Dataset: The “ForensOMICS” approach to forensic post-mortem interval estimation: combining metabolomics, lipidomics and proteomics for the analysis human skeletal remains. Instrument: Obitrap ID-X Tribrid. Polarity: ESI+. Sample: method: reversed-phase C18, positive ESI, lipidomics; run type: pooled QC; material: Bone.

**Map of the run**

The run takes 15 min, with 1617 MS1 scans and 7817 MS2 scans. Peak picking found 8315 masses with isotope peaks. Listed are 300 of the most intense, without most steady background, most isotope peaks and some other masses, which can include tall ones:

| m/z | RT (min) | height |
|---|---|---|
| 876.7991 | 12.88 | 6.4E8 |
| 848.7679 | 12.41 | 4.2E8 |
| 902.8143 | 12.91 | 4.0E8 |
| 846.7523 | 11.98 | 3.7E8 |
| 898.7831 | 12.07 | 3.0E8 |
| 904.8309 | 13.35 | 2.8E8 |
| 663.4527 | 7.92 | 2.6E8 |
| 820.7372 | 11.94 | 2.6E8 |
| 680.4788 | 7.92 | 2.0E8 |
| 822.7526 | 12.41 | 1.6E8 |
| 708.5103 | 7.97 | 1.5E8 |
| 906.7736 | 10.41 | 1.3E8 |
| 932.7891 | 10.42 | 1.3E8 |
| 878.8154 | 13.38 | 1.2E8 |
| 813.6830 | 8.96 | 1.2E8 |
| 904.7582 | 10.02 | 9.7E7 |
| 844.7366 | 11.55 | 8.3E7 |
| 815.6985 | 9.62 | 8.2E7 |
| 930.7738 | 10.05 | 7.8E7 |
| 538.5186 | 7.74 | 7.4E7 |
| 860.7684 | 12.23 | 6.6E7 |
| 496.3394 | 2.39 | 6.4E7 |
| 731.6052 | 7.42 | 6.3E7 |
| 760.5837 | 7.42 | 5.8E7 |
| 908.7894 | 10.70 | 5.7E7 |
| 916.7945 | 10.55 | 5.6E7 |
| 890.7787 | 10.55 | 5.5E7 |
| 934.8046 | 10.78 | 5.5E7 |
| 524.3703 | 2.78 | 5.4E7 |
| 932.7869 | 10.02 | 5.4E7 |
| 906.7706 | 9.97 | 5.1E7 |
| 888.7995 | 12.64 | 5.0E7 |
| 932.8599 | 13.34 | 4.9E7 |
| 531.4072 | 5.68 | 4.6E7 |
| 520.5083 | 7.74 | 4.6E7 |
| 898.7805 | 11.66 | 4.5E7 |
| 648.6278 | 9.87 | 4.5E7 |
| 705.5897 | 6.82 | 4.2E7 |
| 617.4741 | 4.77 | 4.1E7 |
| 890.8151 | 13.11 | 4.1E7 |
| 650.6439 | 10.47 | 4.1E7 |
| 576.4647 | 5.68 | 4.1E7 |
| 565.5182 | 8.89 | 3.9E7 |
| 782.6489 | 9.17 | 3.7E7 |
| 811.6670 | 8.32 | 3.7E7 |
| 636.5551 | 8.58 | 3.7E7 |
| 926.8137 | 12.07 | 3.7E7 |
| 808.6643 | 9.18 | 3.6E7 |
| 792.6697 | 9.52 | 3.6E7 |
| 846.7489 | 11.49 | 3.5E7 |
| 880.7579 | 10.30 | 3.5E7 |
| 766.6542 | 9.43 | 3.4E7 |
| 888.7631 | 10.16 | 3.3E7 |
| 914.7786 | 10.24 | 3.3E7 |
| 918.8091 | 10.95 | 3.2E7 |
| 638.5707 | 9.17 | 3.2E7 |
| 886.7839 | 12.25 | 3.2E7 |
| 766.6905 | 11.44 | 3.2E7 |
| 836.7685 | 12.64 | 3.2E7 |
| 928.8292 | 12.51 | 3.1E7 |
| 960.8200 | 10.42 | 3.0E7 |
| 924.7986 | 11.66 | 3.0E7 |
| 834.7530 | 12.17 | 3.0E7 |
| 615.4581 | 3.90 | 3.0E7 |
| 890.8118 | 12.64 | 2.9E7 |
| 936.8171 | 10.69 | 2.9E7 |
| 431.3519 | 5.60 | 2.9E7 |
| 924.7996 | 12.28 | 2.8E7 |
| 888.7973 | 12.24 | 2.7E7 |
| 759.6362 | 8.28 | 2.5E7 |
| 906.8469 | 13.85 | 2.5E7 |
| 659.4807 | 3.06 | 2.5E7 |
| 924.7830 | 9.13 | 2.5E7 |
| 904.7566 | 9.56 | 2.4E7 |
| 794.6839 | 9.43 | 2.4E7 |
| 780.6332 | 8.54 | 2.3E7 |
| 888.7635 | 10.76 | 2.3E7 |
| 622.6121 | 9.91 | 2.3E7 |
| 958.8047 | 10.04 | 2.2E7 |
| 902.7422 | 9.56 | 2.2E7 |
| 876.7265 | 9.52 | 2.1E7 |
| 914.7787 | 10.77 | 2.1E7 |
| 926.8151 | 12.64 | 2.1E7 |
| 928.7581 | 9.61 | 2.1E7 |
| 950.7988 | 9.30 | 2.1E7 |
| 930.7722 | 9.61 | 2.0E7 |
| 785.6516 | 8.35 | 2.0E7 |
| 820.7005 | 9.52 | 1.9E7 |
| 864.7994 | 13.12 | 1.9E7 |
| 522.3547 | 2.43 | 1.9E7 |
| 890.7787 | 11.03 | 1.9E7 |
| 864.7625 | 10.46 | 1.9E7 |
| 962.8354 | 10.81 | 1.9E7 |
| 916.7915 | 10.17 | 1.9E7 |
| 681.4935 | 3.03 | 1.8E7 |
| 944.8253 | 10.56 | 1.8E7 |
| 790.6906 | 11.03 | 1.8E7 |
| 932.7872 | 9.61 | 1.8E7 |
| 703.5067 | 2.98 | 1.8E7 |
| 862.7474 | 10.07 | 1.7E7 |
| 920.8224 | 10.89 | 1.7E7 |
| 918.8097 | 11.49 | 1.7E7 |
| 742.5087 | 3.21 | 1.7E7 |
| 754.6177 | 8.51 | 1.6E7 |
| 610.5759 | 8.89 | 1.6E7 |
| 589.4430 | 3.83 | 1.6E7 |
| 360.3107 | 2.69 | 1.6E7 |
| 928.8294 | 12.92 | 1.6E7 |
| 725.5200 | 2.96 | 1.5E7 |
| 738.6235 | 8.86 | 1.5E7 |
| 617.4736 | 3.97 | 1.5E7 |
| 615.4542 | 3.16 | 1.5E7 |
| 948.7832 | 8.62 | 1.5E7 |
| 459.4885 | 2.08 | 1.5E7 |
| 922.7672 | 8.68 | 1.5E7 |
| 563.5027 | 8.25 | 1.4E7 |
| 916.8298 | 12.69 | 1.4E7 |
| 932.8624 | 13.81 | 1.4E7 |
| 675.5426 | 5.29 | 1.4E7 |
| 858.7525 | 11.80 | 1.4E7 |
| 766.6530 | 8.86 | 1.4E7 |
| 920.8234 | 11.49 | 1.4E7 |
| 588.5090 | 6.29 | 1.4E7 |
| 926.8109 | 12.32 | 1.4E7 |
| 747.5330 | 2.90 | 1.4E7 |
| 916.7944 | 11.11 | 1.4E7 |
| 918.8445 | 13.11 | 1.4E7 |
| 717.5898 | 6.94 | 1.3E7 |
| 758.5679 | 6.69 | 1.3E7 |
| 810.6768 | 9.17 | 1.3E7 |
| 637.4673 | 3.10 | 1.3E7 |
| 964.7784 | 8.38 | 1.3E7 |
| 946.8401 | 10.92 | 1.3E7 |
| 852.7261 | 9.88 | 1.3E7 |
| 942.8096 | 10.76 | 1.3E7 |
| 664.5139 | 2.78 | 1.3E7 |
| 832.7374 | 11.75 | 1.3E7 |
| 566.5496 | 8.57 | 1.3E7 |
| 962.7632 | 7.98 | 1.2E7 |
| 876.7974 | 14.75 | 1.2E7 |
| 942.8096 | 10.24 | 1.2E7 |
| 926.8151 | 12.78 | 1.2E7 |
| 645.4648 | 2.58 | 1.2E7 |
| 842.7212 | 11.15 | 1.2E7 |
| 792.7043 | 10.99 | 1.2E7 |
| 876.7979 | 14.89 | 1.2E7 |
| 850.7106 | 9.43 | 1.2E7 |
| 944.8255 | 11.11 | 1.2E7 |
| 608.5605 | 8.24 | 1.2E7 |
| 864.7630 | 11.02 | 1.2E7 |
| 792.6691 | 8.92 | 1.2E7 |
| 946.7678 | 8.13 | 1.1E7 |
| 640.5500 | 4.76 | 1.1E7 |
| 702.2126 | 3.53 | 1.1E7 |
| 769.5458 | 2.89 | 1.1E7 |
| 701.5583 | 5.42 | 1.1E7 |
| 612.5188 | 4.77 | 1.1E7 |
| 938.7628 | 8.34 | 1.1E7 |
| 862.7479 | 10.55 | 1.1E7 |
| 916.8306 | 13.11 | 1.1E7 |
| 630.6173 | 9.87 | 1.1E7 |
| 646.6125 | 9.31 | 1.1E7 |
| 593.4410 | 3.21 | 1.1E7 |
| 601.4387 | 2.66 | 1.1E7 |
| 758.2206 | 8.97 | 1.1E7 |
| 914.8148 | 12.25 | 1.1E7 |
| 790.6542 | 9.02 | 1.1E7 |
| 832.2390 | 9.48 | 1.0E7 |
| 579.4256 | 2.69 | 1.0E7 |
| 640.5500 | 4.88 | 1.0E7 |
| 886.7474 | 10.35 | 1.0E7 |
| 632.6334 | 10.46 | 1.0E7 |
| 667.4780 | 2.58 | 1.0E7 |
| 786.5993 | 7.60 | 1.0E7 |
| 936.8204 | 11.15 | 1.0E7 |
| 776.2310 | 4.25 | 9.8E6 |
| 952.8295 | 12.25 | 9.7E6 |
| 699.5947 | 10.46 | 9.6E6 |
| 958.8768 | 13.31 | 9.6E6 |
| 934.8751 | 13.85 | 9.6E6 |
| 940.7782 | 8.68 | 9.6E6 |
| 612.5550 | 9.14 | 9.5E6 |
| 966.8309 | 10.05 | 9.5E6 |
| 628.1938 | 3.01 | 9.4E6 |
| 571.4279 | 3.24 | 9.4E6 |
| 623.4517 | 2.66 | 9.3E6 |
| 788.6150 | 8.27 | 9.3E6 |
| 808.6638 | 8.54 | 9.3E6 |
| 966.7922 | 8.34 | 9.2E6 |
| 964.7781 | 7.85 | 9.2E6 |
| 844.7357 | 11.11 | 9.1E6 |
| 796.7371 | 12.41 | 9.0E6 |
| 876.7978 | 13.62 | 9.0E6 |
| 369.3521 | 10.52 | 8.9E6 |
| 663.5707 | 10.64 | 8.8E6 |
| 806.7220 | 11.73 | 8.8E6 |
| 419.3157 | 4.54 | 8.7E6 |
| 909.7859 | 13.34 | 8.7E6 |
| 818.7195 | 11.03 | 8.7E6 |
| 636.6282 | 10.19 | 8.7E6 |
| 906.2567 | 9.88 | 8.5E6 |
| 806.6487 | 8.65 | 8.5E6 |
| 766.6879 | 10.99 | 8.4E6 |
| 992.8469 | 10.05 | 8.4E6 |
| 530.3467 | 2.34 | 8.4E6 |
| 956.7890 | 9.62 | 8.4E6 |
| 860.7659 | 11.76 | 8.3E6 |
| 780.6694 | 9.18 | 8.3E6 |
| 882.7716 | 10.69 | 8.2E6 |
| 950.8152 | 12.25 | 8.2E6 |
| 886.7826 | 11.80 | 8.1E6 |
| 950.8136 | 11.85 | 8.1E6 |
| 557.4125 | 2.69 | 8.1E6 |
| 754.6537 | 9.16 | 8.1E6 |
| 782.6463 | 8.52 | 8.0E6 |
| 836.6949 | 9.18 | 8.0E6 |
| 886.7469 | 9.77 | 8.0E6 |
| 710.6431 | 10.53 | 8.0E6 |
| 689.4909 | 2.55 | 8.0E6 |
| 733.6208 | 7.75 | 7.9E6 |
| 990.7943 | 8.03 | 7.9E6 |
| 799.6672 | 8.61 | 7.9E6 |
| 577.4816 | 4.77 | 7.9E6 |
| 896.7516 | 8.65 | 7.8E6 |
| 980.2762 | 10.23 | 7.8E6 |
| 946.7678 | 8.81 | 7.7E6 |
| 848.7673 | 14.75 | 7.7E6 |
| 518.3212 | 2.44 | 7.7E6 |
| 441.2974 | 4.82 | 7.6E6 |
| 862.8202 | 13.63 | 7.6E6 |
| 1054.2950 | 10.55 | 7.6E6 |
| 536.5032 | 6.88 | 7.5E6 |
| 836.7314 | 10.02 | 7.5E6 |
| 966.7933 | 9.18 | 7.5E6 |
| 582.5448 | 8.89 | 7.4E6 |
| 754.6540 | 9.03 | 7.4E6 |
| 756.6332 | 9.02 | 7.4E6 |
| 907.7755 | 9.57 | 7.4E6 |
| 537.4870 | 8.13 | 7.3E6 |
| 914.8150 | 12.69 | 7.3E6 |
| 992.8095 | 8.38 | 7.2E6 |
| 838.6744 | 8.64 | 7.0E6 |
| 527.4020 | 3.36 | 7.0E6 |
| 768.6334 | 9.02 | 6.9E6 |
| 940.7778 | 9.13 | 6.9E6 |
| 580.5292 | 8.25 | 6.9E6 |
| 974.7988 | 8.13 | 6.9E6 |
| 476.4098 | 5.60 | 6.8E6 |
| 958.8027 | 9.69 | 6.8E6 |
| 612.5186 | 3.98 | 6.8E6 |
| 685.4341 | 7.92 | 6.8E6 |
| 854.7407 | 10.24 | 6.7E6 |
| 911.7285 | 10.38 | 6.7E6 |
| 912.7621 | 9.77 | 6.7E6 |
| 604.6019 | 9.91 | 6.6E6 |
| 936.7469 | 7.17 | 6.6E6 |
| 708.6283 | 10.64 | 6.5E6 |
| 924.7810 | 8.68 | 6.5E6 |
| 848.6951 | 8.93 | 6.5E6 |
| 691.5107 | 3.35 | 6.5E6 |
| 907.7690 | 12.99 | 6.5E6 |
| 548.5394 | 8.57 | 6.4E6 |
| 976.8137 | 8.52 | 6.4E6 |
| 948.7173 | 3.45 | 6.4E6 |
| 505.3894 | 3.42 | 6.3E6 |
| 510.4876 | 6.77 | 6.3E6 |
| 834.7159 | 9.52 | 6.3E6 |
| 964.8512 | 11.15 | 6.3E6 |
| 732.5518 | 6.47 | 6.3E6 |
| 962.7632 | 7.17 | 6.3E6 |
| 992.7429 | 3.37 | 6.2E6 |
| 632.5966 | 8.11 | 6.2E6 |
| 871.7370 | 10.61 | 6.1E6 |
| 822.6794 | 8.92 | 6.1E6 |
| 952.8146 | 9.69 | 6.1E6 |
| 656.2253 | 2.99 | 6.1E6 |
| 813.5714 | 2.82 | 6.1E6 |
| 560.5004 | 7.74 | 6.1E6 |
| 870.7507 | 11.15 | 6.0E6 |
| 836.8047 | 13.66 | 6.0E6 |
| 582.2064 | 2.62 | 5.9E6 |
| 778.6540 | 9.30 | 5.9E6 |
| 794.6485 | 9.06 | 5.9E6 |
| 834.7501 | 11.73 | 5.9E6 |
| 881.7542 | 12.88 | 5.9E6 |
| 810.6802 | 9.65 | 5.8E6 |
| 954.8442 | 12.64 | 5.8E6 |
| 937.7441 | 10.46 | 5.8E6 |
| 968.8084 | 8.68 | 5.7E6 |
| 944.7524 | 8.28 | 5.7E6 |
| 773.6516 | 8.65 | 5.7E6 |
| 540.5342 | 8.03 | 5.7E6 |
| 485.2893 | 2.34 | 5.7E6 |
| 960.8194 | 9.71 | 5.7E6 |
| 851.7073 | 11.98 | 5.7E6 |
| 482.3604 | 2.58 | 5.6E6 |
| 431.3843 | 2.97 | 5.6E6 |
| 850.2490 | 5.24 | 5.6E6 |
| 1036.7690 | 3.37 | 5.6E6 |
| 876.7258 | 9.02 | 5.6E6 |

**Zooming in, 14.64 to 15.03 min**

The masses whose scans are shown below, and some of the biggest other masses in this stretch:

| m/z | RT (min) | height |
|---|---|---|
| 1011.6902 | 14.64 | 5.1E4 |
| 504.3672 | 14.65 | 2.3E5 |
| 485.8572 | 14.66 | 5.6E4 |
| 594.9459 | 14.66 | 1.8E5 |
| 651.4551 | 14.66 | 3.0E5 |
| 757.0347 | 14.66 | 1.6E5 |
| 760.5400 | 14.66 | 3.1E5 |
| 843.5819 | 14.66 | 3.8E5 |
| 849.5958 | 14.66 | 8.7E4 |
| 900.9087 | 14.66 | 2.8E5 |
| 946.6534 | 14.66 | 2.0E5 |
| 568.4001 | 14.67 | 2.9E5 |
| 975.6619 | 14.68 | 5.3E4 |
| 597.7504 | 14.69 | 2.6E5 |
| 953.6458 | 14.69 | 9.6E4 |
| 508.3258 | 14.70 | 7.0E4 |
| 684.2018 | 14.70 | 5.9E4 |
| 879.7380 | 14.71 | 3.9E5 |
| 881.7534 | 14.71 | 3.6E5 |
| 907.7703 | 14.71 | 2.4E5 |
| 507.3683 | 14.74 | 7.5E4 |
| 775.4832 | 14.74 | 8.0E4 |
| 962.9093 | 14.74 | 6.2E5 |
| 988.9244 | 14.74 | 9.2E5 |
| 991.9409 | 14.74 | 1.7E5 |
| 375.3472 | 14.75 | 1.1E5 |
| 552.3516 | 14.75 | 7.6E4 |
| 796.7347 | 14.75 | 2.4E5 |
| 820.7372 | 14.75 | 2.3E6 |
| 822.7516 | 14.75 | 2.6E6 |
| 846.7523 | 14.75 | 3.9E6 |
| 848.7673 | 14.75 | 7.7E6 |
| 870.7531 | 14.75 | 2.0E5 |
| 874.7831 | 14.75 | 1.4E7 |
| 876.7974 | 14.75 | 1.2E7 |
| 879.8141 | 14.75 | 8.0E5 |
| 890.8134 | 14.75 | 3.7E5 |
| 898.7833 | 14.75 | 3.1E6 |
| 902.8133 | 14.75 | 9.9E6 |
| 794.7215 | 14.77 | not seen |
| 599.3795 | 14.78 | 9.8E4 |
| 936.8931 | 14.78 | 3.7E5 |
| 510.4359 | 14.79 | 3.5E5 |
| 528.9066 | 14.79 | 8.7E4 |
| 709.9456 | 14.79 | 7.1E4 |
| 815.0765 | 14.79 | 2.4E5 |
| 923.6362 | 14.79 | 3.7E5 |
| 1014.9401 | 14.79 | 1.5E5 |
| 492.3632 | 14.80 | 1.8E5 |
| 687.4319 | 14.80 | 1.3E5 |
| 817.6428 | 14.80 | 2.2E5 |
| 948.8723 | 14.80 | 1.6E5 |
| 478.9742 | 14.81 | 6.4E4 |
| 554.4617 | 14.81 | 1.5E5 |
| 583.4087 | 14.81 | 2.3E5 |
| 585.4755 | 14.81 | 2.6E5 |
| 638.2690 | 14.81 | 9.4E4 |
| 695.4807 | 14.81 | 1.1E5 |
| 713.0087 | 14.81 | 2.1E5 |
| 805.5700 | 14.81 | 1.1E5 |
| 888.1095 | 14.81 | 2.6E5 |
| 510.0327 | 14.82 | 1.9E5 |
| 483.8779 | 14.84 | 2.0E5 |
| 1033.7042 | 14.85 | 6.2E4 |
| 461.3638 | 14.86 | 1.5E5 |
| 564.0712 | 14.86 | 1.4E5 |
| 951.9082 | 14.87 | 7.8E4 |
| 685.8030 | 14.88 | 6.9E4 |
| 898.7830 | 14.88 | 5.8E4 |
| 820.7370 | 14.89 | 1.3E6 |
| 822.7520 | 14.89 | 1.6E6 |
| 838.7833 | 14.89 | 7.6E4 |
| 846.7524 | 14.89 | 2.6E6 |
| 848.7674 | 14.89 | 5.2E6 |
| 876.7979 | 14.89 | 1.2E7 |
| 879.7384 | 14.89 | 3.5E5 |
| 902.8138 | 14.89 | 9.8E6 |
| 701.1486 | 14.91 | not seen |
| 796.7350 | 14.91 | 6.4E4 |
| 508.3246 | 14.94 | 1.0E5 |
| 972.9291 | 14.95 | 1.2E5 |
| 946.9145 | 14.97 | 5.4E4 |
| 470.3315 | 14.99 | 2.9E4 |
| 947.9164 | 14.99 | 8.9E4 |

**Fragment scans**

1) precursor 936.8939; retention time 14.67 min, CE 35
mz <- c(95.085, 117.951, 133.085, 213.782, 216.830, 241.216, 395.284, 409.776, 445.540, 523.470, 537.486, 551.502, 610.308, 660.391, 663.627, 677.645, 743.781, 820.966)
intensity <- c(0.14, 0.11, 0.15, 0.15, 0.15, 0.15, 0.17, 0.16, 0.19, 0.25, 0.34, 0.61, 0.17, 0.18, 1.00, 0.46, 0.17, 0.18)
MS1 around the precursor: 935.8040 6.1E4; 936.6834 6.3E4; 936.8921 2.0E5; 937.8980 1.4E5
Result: Level 3: TG 56:0 | C59H114O6 | [M+NH4]+. Only the total of carbons and double bonds is known.
Peak formulas, by exact mass: 95.085 C7H11+; 241.216 C15H29O2+; 523.470 C33H63O4+; 537.486 C34H65O4+; 551.502 C35H67O4+; 663.627 C43H83O4+; 677.645 C44H85O4+

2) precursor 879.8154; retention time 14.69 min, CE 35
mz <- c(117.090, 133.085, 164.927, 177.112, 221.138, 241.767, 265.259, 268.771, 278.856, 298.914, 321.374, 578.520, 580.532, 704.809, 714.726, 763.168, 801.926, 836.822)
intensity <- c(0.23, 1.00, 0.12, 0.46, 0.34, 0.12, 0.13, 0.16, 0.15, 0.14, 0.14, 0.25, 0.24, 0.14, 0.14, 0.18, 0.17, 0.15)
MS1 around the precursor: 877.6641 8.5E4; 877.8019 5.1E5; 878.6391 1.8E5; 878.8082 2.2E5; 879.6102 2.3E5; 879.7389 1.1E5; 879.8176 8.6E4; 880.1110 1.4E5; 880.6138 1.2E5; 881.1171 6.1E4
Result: Best ion formula, uncertain: C55H108NO6+. What was isolated is the M+1 isotope of that ion. The spectrum may be mixed.

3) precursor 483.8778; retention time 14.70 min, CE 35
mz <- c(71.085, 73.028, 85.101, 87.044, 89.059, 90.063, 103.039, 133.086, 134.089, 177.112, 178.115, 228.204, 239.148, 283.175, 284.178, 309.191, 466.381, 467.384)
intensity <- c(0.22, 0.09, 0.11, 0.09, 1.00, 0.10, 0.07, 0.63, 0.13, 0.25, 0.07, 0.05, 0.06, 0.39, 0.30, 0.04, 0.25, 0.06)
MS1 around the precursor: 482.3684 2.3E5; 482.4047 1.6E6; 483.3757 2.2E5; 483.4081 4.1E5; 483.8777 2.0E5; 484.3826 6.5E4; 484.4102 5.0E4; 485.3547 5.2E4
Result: Low-mass fragments fit 133.086 C6H13O3+, 103.039 C4H7O3+, 89.059 C4H9O2+, 87.044 C4H7O2+, 85.101 C6H13+, 73.028 C3H5O2+, 71.085 C5H11+. The spectrum may be mixed.

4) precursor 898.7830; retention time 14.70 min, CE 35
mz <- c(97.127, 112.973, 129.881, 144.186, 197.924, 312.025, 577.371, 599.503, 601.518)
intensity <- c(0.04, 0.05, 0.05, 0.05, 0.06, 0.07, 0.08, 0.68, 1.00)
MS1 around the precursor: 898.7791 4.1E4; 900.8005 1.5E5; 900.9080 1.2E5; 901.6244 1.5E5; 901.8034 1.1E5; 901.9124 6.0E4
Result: Ion formula C55H105NNaO6+; adduct and structure open. This ion alone may not settle the call. Estimated probability 0.98.
Peak formulas, by exact mass: 601.518 C39H69O4+

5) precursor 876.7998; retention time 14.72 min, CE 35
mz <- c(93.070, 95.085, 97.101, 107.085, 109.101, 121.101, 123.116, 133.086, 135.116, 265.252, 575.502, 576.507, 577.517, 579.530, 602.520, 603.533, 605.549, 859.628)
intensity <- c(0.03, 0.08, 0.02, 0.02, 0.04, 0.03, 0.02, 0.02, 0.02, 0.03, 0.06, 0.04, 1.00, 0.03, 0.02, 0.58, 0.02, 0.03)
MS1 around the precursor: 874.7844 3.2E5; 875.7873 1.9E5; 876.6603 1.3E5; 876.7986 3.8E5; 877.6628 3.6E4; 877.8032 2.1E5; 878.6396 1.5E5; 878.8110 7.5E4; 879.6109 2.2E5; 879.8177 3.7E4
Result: triacylglycerol; TG 52:2; C55H102O6; [M+NH4]+.
Peak formulas, by exact mass: 95.085 C7H11+; 109.101 C8H13+; 575.502 C37H67O4+; 577.517 C37H69O4+; 603.533 C39H71O4+

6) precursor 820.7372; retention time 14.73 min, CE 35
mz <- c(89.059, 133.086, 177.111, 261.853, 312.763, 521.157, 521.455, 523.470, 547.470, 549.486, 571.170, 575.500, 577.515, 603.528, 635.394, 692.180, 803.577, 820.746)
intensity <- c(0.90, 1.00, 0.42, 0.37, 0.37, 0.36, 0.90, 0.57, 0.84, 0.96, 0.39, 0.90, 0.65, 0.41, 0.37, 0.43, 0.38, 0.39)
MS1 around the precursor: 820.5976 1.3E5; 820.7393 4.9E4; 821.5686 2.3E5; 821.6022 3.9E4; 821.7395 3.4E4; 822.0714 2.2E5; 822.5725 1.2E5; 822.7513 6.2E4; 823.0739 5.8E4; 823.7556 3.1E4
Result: Ion C51H98NO6+, likely [M+NH4]+ of C51H94O6; structure open. Estimated probability 0.95. Class: Glycerolipids.
Peak formulas, by exact mass: 521.455 C33H61O4+; 523.470 C33H63O4+; 547.470 C35H63O4+; 549.486 C35H65O4+; 575.500 C37H67O4+; 577.515 C37H69O4+; 820.746 C51H98NO6+ precursor

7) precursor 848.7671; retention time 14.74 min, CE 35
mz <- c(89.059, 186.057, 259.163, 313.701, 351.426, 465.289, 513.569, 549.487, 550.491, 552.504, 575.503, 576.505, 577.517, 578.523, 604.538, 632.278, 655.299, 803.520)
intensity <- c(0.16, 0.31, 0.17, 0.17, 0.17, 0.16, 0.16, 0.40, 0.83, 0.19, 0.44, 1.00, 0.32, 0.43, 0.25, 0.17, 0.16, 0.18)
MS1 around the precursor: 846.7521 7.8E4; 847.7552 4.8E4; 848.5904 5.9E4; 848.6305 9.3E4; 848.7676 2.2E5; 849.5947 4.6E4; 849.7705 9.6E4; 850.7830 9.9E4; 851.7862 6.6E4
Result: Level 3: TG 50:2 | C53H98O6 | [M+NH4]+.
Peak formulas, by exact mass: 549.487 C35H65O4+; 575.503 C37H67O4+; 577.517 C37H69O4+; 604.538 C39H72O4+•

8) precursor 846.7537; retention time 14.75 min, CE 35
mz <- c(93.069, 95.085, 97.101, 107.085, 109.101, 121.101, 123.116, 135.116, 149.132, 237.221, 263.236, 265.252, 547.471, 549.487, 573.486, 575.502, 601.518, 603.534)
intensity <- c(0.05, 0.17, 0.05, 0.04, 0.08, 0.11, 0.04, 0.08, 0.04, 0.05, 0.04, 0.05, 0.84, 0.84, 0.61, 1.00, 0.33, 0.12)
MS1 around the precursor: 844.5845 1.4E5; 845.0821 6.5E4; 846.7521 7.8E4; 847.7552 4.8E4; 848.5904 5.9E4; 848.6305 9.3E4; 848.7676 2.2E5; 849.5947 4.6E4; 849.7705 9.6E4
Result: Ion C53H100NO6+, likely [M+NH4]+ of C53H96O6; structure open. Estimated probability 0.99.
Peak formulas, by exact mass: 93.069 C7H9+; 95.085 C7H11+; 97.101 C7H13+; 109.101 C8H13+; 121.101 C9H13+; 123.116 C9H15+; 135.116 C10H15+; 237.221 C16H29O+; 263.236 C18H31O+; 265.252 C18H33O+; 547.471 C35H63O4+; 549.487 C35H65O4+; 573.486 C37H65O4+; 575.502 C37H67O4+; 601.518 C39H69O4+; 603.534 C39H71O4+

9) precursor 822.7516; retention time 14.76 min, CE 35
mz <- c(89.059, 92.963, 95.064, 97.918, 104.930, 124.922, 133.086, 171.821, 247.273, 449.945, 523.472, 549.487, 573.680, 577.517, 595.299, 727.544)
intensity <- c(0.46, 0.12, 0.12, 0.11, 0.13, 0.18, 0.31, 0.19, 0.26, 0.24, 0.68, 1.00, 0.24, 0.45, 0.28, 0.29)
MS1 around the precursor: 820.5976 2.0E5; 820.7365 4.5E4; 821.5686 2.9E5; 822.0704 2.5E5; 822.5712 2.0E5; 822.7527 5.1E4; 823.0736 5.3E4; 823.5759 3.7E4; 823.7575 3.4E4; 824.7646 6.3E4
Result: Ion C51H100NO6+, likely [M+NH4]+ of C51H96O6; structure open. Estimated probability 1.00. Class: Glycerolipids.
Peak formulas, by exact mass: 523.472 C33H63O4+; 549.487 C35H65O4+; 577.517 C37H69O4+

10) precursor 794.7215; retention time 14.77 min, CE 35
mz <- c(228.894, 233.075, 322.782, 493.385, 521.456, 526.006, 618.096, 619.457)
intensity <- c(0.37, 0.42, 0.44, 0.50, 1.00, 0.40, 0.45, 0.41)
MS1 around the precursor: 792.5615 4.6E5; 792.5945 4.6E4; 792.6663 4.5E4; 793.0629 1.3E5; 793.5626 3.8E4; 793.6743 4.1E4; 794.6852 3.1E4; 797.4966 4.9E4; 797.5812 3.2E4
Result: Ion C49H96NO6+, likely [M+NH4]+ of C49H92O6; structure open. Some main peaks are unassigned, so the spectrum may be mixed.

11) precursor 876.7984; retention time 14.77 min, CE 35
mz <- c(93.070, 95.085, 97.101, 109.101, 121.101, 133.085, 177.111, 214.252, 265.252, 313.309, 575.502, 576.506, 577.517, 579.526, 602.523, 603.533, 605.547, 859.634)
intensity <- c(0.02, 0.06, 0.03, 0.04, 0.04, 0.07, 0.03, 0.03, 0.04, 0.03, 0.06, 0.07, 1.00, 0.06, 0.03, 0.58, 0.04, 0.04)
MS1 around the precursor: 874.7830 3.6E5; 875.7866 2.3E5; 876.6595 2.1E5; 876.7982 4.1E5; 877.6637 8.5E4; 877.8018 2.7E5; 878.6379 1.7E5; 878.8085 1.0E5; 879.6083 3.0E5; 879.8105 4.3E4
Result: Lipid: TG 52:2 (C55H102O6, [M+NH4]+). Only the total of carbons and double bonds is known.
Peak formulas, by exact mass: 95.085 C7H11+; 265.252 C18H33O+; 575.502 C37H67O4+; 577.517 C37H69O4+; 603.533 C39H71O4+; 605.547 C39H73O4+

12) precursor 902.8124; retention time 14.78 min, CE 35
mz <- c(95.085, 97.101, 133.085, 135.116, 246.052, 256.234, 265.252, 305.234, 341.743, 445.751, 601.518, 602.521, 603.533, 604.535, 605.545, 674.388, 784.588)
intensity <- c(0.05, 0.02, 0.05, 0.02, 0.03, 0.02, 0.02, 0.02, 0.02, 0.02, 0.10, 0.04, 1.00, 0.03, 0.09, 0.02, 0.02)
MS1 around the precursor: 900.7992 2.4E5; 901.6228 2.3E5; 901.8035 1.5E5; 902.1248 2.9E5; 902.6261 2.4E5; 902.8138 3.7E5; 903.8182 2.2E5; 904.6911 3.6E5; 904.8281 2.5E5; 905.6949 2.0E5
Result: triacylglycerol; TG 54:3; C57H104O6; [M+NH4]+.
Peak formulas, by exact mass: 95.085 C7H11+; 601.518 C39H69O4+; 603.533 C39H71O4+

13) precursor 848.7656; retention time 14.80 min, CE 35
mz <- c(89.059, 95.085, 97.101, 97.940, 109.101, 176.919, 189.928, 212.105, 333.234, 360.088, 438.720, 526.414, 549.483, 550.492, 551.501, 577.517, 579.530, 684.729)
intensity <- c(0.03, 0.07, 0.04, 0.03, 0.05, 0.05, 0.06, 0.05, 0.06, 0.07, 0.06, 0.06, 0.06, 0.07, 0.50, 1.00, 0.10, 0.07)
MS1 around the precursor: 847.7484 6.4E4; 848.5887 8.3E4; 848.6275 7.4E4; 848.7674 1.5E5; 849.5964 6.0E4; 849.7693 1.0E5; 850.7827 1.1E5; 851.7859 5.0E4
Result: Best ion formula, uncertain: C53H102NO6+.
Peak formulas, by exact mass: 95.085 C7H11+; 109.101 C8H13+; 212.105 C14H14NO+; 551.501 C35H67O4+; 577.517 C37H69O4+

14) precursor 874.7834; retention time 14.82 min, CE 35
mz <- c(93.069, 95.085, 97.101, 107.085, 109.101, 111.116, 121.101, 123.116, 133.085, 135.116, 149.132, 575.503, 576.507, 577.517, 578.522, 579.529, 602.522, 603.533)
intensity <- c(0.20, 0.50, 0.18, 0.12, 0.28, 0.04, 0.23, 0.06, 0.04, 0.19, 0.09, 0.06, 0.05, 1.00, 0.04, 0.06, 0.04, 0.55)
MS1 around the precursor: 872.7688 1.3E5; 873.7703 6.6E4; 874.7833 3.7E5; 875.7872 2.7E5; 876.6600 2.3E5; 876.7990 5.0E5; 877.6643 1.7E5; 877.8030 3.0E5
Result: Level 3: TG 52:3 | C55H100O6 | [M+NH4]+.
Peak formulas, by exact mass: 93.069 C7H9+; 95.085 C7H11+; 97.101 C7H13+; 107.085 C8H11+; 109.101 C8H13+; 111.116 C8H15+; 121.101 C9H13+; 123.116 C9H15+; 135.116 C10H15+; 149.132 C11H17+; 575.503 C37H67O4+; 577.517 C37H69O4+; 603.533 C39H71O4+

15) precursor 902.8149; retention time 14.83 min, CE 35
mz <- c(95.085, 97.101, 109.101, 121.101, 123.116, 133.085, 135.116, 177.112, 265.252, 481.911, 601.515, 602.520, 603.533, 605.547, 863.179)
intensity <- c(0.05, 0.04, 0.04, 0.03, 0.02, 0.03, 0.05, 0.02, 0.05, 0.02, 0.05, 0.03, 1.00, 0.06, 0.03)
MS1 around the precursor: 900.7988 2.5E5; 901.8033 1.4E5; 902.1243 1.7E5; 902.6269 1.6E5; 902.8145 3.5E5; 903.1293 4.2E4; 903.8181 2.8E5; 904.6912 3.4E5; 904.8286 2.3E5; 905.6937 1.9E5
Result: Level 3: TG 54:3 | C57H104O6 | [M+NH4]+.
Peak formulas, by exact mass: 95.085 C7H11+; 135.116 C10H15+; 265.252 C18H33O+; 601.515 C39H69O4+; 603.533 C39H71O4+; 605.547 C39H73O4+

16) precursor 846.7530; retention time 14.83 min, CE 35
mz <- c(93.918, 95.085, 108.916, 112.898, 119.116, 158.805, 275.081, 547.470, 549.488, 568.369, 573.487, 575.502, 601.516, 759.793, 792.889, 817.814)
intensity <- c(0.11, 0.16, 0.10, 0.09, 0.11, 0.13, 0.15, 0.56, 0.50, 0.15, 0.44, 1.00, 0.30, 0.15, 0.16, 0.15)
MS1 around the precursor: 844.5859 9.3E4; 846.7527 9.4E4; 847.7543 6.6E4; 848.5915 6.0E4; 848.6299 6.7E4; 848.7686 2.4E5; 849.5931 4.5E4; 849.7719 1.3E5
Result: triacylglycerol; TG 50:3; C53H96O6; [M+NH4]+.
Peak formulas, by exact mass: 95.085 C7H11+; 547.470 C35H63O4+; 549.488 C35H65O4+; 573.487 C37H65O4+; 575.502 C37H67O4+; 601.516 C39H69O4+

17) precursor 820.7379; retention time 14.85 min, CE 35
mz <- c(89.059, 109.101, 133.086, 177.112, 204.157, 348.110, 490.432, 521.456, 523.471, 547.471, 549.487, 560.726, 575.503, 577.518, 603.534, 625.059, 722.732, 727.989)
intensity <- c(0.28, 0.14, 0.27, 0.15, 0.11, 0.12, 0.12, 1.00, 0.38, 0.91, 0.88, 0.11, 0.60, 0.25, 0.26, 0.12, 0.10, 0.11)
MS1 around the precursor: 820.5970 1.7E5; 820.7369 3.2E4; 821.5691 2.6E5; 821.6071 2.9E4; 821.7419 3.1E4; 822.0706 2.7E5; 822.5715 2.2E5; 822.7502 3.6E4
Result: Best ion formula, uncertain: C51H98NO6+. The spectrum may be mixed.
Peak formulas, by exact mass: 109.101 C8H13+; 521.456 C33H61O4+; 523.471 C33H63O4+; 547.471 C35H63O4+; 549.487 C35H65O4+; 575.503 C37H67O4+; 577.518 C37H69O4+; 603.534 C39H71O4+

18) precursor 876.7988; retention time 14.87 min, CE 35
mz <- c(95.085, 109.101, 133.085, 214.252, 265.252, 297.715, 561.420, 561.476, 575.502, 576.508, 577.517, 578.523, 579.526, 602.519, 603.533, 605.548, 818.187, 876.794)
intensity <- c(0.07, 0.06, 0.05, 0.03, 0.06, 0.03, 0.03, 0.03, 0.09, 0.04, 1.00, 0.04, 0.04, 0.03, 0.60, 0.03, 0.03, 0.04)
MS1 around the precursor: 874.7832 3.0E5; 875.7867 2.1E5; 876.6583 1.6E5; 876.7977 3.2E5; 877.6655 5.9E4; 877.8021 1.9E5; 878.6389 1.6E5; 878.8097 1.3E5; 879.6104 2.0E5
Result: triacylglycerol; TG 52:2; C55H102O6; [M+NH4]+. Only the total of carbons and double bonds is known.
Peak formulas, by exact mass: 95.085 C7H11+; 109.101 C8H13+; 265.252 C18H33O+; 575.502 C37H67O4+; 577.517 C37H69O4+; 603.533 C39H71O4+; 876.794 C55H106NO6+ precursor

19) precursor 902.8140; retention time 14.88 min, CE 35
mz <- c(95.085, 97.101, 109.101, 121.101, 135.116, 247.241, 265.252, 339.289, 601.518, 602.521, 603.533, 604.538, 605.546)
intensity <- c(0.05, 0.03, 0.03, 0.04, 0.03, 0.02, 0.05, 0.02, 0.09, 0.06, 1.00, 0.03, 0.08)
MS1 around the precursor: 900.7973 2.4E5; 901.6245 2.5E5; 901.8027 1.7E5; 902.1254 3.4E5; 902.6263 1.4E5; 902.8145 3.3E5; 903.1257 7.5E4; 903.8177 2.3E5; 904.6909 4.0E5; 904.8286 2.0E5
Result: triacylglycerol; TG 54:3; C57H104O6; [M+NH4]+.
Peak formulas, by exact mass: 95.085 C7H11+; 265.252 C18H33O+; 601.518 C39H69O4+; 603.533 C39H71O4+; 605.546 C39H73O4+

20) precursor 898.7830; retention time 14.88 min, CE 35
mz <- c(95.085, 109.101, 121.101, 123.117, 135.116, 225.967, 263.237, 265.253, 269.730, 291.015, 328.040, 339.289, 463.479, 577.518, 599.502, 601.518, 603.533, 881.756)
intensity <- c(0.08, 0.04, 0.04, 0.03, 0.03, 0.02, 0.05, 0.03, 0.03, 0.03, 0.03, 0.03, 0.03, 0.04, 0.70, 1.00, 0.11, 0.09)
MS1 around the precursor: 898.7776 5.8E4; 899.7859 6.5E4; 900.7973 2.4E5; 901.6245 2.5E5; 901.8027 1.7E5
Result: Ion formula C55H105NNaO6+; adduct and structure open. This ion alone may not settle the call. Estimated probability 0.98.
Peak formulas, by exact mass: 95.085 C7H11+; 109.101 C8H13+; 263.237 C18H31O+; 601.518 C39H69O4+; 603.533 C39H71O4+; 881.756 C55H102NaO6+ (NH3 lost)

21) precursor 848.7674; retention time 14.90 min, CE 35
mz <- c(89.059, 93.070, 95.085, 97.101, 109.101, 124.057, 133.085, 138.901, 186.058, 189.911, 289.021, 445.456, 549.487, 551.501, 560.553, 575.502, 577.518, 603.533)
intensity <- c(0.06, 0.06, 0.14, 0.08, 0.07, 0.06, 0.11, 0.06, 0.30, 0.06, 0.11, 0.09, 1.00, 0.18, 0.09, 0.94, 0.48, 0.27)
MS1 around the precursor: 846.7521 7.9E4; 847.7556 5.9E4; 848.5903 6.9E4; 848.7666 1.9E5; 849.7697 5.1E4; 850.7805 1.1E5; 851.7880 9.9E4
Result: Lipid: TG 50:2 (C53H98O6, [M+NH4]+). Only the total of carbons and double bonds is known.
Peak formulas, by exact mass: 93.070 C7H9+; 95.085 C7H11+; 97.101 C7H13+; 109.101 C8H13+; 549.487 C35H65O4+; 551.501 C35H67O4+; 575.502 C37H67O4+; 577.518 C37H69O4+; 603.533 C39H71O4+

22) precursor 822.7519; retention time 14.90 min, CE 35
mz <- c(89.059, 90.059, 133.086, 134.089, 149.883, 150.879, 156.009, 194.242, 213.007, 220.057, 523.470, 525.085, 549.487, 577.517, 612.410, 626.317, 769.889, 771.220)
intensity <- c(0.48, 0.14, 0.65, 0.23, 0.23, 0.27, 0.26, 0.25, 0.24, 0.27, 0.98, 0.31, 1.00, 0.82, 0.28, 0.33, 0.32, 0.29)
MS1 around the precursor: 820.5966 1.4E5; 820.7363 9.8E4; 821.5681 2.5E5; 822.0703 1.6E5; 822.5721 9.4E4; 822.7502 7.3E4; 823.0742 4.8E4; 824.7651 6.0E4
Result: Ion C51H100NO6+, likely [M+NH4]+ of C51H96O6; structure open. Estimated probability 1.00. Class: Glycerolipids.
Peak formulas, by exact mass: 523.470 C33H63O4+; 549.487 C35H65O4+; 577.517 C37H69O4+

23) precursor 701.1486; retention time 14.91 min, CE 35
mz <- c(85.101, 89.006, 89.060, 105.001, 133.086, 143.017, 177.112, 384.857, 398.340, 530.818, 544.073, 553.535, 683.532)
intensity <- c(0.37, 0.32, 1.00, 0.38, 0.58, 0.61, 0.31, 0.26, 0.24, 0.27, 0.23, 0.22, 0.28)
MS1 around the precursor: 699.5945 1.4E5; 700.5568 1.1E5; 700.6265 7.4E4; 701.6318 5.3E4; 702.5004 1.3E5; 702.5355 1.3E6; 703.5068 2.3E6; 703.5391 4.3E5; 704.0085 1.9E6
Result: Low-mass fragments fit 89.060 C4H9O2+, 85.101 C6H13+.

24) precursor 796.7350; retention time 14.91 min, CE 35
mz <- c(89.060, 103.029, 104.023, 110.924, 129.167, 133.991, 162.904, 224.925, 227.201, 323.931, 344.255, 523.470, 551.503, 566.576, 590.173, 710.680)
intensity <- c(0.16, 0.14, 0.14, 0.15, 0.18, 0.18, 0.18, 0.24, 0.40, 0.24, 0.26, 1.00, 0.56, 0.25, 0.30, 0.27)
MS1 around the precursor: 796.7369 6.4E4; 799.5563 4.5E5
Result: Ion formula C49H98NO6+; adduct and structure open. Estimated probability 0.96. Class: Glycerolipids.
Peak formulas, by exact mass: 227.201 C14H27O2+; 523.470 C33H63O4+; 551.503 C35H67O4+; 710.680 C48H88NO2+

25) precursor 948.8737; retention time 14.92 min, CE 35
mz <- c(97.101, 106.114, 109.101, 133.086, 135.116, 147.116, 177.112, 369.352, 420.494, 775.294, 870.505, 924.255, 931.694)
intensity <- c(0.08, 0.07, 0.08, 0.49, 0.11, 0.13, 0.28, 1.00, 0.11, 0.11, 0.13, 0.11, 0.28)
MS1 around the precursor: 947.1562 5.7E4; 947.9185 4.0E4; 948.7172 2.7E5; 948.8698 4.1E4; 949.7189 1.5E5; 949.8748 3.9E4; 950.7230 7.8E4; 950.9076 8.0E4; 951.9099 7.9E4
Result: Low-mass fragments fit 147.116 C11H15+, 135.116 C10H15+, 133.086 C6H13O3+, 109.101 C8H13+, 97.101 C7H13+. The spectrum may be mixed.

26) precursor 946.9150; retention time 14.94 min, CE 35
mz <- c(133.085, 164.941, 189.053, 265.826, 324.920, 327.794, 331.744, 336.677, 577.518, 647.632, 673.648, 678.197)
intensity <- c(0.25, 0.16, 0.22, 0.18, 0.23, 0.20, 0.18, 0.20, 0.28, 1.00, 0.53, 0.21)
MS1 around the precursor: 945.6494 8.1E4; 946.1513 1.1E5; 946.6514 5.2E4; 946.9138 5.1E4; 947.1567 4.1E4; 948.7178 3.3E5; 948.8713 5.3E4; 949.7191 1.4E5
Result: Best ion formula, uncertain: C61H120NO5+.
Peak formulas, by exact mass: 577.518 C37H69O4+; 647.632 C43H83O3+; 673.648 C45H85O3+

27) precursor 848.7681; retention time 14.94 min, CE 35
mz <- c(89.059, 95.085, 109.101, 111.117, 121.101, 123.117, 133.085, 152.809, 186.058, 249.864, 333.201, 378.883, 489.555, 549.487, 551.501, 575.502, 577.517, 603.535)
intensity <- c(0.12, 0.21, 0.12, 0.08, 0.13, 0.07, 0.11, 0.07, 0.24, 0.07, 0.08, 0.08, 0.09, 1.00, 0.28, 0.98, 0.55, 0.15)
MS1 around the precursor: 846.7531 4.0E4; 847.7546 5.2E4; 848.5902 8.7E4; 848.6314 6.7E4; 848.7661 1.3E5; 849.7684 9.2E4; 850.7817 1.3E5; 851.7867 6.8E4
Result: Best ion formula, uncertain: C53H102NO6+.
Peak formulas, by exact mass: 95.085 C7H11+; 109.101 C8H13+; 111.117 C8H15+; 121.101 C9H13+; 123.117 C9H15+; 549.487 C35H65O4+; 551.501 C35H67O4+; 575.502 C37H67O4+; 577.517 C37H69O4+; 603.535 C39H71O4+

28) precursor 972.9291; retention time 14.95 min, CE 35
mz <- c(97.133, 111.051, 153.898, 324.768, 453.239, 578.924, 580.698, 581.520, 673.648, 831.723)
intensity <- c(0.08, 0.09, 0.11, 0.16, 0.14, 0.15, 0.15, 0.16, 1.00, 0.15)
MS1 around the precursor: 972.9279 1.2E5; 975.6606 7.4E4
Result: Best ion formula, uncertain: C63H122NO5+.

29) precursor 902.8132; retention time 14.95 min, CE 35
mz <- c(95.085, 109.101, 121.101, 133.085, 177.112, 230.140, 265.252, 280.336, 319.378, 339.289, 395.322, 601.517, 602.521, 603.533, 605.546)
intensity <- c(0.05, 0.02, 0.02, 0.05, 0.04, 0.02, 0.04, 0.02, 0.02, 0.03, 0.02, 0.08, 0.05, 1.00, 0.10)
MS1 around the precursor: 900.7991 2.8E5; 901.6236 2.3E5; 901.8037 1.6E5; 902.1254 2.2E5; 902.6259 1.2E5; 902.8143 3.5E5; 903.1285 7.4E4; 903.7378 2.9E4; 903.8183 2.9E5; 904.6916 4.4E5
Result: Lipid: TG 54:3 (C57H104O6, [M+NH4]+).
Peak formulas, by exact mass: 95.085 C7H11+; 601.517 C39H69O4+; 603.533 C39H71O4+

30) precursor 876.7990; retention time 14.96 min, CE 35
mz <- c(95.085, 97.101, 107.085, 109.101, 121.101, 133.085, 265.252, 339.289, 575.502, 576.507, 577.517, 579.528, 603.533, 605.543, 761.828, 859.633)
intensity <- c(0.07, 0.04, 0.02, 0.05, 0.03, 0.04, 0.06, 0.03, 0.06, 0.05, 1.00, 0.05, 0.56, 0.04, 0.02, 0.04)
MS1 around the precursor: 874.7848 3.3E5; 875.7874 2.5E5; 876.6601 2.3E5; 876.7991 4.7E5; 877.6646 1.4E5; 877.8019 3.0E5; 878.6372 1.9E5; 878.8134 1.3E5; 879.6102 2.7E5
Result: Level 3: TG 52:2 | C55H102O6 | [M+NH4]+. Sum composition; the individual chains are not resolved.
Peak formulas, by exact mass: 95.085 C7H11+; 97.101 C7H13+; 109.101 C8H13+; 265.252 C18H33O+; 575.502 C37H67O4+; 577.517 C37H69O4+; 603.533 C39H71O4+

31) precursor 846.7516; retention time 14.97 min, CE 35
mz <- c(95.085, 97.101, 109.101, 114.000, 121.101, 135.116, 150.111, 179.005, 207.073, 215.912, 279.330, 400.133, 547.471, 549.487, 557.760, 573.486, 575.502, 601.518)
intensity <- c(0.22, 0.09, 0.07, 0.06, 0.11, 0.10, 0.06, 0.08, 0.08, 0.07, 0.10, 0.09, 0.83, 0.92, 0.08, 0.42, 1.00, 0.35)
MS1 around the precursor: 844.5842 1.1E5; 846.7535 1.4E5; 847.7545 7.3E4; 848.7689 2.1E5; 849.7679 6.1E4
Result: Lipid: TG 50:3 (C53H96O6, [M+NH4]+).
Peak formulas, by exact mass: 95.085 C7H11+; 97.101 C7H13+; 109.101 C8H13+; 121.101 C9H13+; 135.116 C10H15+; 547.471 C35H63O4+; 549.487 C35H65O4+; 573.486 C37H65O4+; 575.502 C37H67O4+; 601.518 C39H69O4+

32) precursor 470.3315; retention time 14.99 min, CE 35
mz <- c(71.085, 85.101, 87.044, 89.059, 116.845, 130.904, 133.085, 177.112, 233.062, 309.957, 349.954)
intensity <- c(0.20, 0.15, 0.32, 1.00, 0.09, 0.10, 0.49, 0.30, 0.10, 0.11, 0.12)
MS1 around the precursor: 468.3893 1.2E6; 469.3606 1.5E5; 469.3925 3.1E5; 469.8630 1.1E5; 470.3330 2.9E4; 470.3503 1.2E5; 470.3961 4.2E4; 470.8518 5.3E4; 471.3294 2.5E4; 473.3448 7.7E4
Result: Best ion formula, uncertain: C22H48NO9+. Estimated probability 0.60. The spectrum may be mixed.
Peak formulas, by exact mass: 71.085 C5H11+; 85.101 C6H13+; 87.044 C4H7O2+; 89.059 C4H9O2+; 133.085 C6H13O3+; 177.112 C8H17O4+
Structure candidates for C22H44O9 [M+NH4]+, most likely first: CCCCCCOCCOCCOCCOCCOCCOCCOCCOC(C)=O, p=0.13; CCCCCCOCCOCCOCCOCCOCCOCCOCCC(=O)OC, p=0.07; other, p=0.80

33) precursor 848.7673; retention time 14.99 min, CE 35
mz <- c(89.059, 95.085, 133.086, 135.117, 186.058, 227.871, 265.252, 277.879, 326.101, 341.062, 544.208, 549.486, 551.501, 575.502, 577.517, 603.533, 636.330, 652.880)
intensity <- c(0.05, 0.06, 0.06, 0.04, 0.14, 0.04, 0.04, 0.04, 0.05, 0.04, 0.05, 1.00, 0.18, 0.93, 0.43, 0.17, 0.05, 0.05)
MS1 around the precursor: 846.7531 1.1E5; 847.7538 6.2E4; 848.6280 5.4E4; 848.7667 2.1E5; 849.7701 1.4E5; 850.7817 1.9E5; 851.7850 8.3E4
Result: [M+NH4]+ of TG 50:2, C53H98O6 (rule-based lipid annotation). Only the total of carbons and double bonds is known.
Peak formulas, by exact mass: 95.085 C7H11+; 135.117 C10H15+; 265.252 C18H33O+; 549.486 C35H65O4+; 551.501 C35H67O4+; 575.502 C37H67O4+; 577.517 C37H69O4+; 603.533 C39H71O4+

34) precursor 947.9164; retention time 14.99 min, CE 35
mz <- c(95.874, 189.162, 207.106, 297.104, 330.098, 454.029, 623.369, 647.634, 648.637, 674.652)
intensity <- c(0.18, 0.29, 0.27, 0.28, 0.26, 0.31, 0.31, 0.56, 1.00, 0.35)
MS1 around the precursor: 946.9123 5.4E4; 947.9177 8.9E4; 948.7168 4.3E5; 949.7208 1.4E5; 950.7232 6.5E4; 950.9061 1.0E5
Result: Best ion formula, uncertain: C61H120NO5+.

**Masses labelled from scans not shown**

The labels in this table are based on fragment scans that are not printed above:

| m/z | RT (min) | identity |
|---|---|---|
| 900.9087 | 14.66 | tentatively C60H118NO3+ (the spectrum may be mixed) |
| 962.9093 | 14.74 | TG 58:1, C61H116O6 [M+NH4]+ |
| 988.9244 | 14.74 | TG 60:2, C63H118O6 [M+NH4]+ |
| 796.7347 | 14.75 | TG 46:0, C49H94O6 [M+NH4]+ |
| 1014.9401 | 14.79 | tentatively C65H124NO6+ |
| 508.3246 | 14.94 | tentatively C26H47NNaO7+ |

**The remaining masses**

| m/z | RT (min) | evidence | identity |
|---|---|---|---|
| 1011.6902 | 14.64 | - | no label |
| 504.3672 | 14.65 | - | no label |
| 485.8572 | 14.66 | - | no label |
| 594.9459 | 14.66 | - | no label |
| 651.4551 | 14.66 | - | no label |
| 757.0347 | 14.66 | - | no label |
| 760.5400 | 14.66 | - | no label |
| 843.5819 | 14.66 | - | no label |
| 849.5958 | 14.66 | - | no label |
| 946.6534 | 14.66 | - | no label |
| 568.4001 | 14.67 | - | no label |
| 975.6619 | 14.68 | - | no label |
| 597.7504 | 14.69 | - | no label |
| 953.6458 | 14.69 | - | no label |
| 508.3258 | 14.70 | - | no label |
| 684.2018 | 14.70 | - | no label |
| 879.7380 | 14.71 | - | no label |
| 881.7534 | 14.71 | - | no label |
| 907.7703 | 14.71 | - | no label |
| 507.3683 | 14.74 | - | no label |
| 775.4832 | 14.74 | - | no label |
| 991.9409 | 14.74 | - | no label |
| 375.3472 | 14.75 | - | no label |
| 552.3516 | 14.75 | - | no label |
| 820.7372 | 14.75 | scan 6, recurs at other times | probably C51H94O6 [M+NH4]+ (perhaps background, or a peak's tail) |
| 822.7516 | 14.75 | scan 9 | probably C51H96O6 [M+NH4]+ |
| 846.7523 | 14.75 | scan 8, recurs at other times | probably C53H96O6 [M+NH4]+ (perhaps background, or a peak's tail) |
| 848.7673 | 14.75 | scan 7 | TG 50:2, C53H98O6 [M+NH4]+ |
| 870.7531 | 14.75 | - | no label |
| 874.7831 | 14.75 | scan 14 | TG 52:3, C55H100O6 [M+NH4]+ |
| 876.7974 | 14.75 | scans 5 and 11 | TG 52:2, C55H102O6 [M+NH4]+ |
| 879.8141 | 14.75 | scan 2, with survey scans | probably an isotope peak of 876.7974 |
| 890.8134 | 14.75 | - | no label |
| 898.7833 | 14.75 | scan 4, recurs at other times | probably C55H105NNaO6+ (perhaps background, or a peak's tail) |
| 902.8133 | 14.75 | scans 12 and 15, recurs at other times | TG 54:3, C57H104O6 [M+NH4]+ (perhaps background, or a peak's tail) |
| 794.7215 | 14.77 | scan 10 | probably C49H92O6 [M+NH4]+ (the spectrum may be mixed) (not in the survey scan, so doubtful) |
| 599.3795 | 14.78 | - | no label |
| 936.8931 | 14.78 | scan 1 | TG 56:0, C59H114O6 [M+NH4]+ |
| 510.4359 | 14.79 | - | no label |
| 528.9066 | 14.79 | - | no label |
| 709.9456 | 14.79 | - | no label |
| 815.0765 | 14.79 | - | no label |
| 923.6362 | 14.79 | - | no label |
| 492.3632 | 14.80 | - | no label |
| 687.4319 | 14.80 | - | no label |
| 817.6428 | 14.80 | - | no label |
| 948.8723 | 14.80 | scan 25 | no label |
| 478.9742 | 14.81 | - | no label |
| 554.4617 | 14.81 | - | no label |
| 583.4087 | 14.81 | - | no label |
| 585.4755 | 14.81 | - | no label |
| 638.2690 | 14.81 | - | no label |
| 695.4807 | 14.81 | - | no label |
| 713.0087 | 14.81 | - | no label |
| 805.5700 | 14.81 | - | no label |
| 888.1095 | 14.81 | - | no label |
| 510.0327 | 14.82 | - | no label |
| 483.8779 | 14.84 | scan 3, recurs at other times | no label (perhaps background, or a peak's tail) |
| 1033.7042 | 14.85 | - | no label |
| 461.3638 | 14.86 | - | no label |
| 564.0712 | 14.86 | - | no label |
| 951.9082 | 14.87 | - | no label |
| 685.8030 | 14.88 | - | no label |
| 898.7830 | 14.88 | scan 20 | probably C55H105NNaO6+ |
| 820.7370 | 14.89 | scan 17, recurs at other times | tentatively C51H98NO6+ (the spectrum may be mixed) (perhaps background, or a peak's tail) |
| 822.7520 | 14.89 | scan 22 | probably C51H96O6 [M+NH4]+ |
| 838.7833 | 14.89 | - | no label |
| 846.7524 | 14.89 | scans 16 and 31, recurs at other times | TG 50:3, C53H96O6 [M+NH4]+ (perhaps background, or a peak's tail) |
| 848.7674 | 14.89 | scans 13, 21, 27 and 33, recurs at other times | TG 50:2, C53H98O6 [M+NH4]+ (perhaps background, or a peak's tail) |
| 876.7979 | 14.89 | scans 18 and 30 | TG 52:2, C55H102O6 [M+NH4]+ |
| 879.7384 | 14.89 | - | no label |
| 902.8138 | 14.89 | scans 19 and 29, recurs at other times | TG 54:3, C57H104O6 [M+NH4]+ (perhaps background, or a peak's tail) |
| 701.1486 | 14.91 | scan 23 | no label |
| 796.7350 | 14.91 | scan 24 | C49H98NO6+ |
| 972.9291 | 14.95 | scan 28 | tentatively C63H122NO5+ |
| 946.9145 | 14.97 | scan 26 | tentatively C61H120NO5+ |
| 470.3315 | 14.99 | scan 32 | tentatively C22H48NO9+ (the spectrum may be mixed) |
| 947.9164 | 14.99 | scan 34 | perhaps an isotope peak of C61H120NO5+ |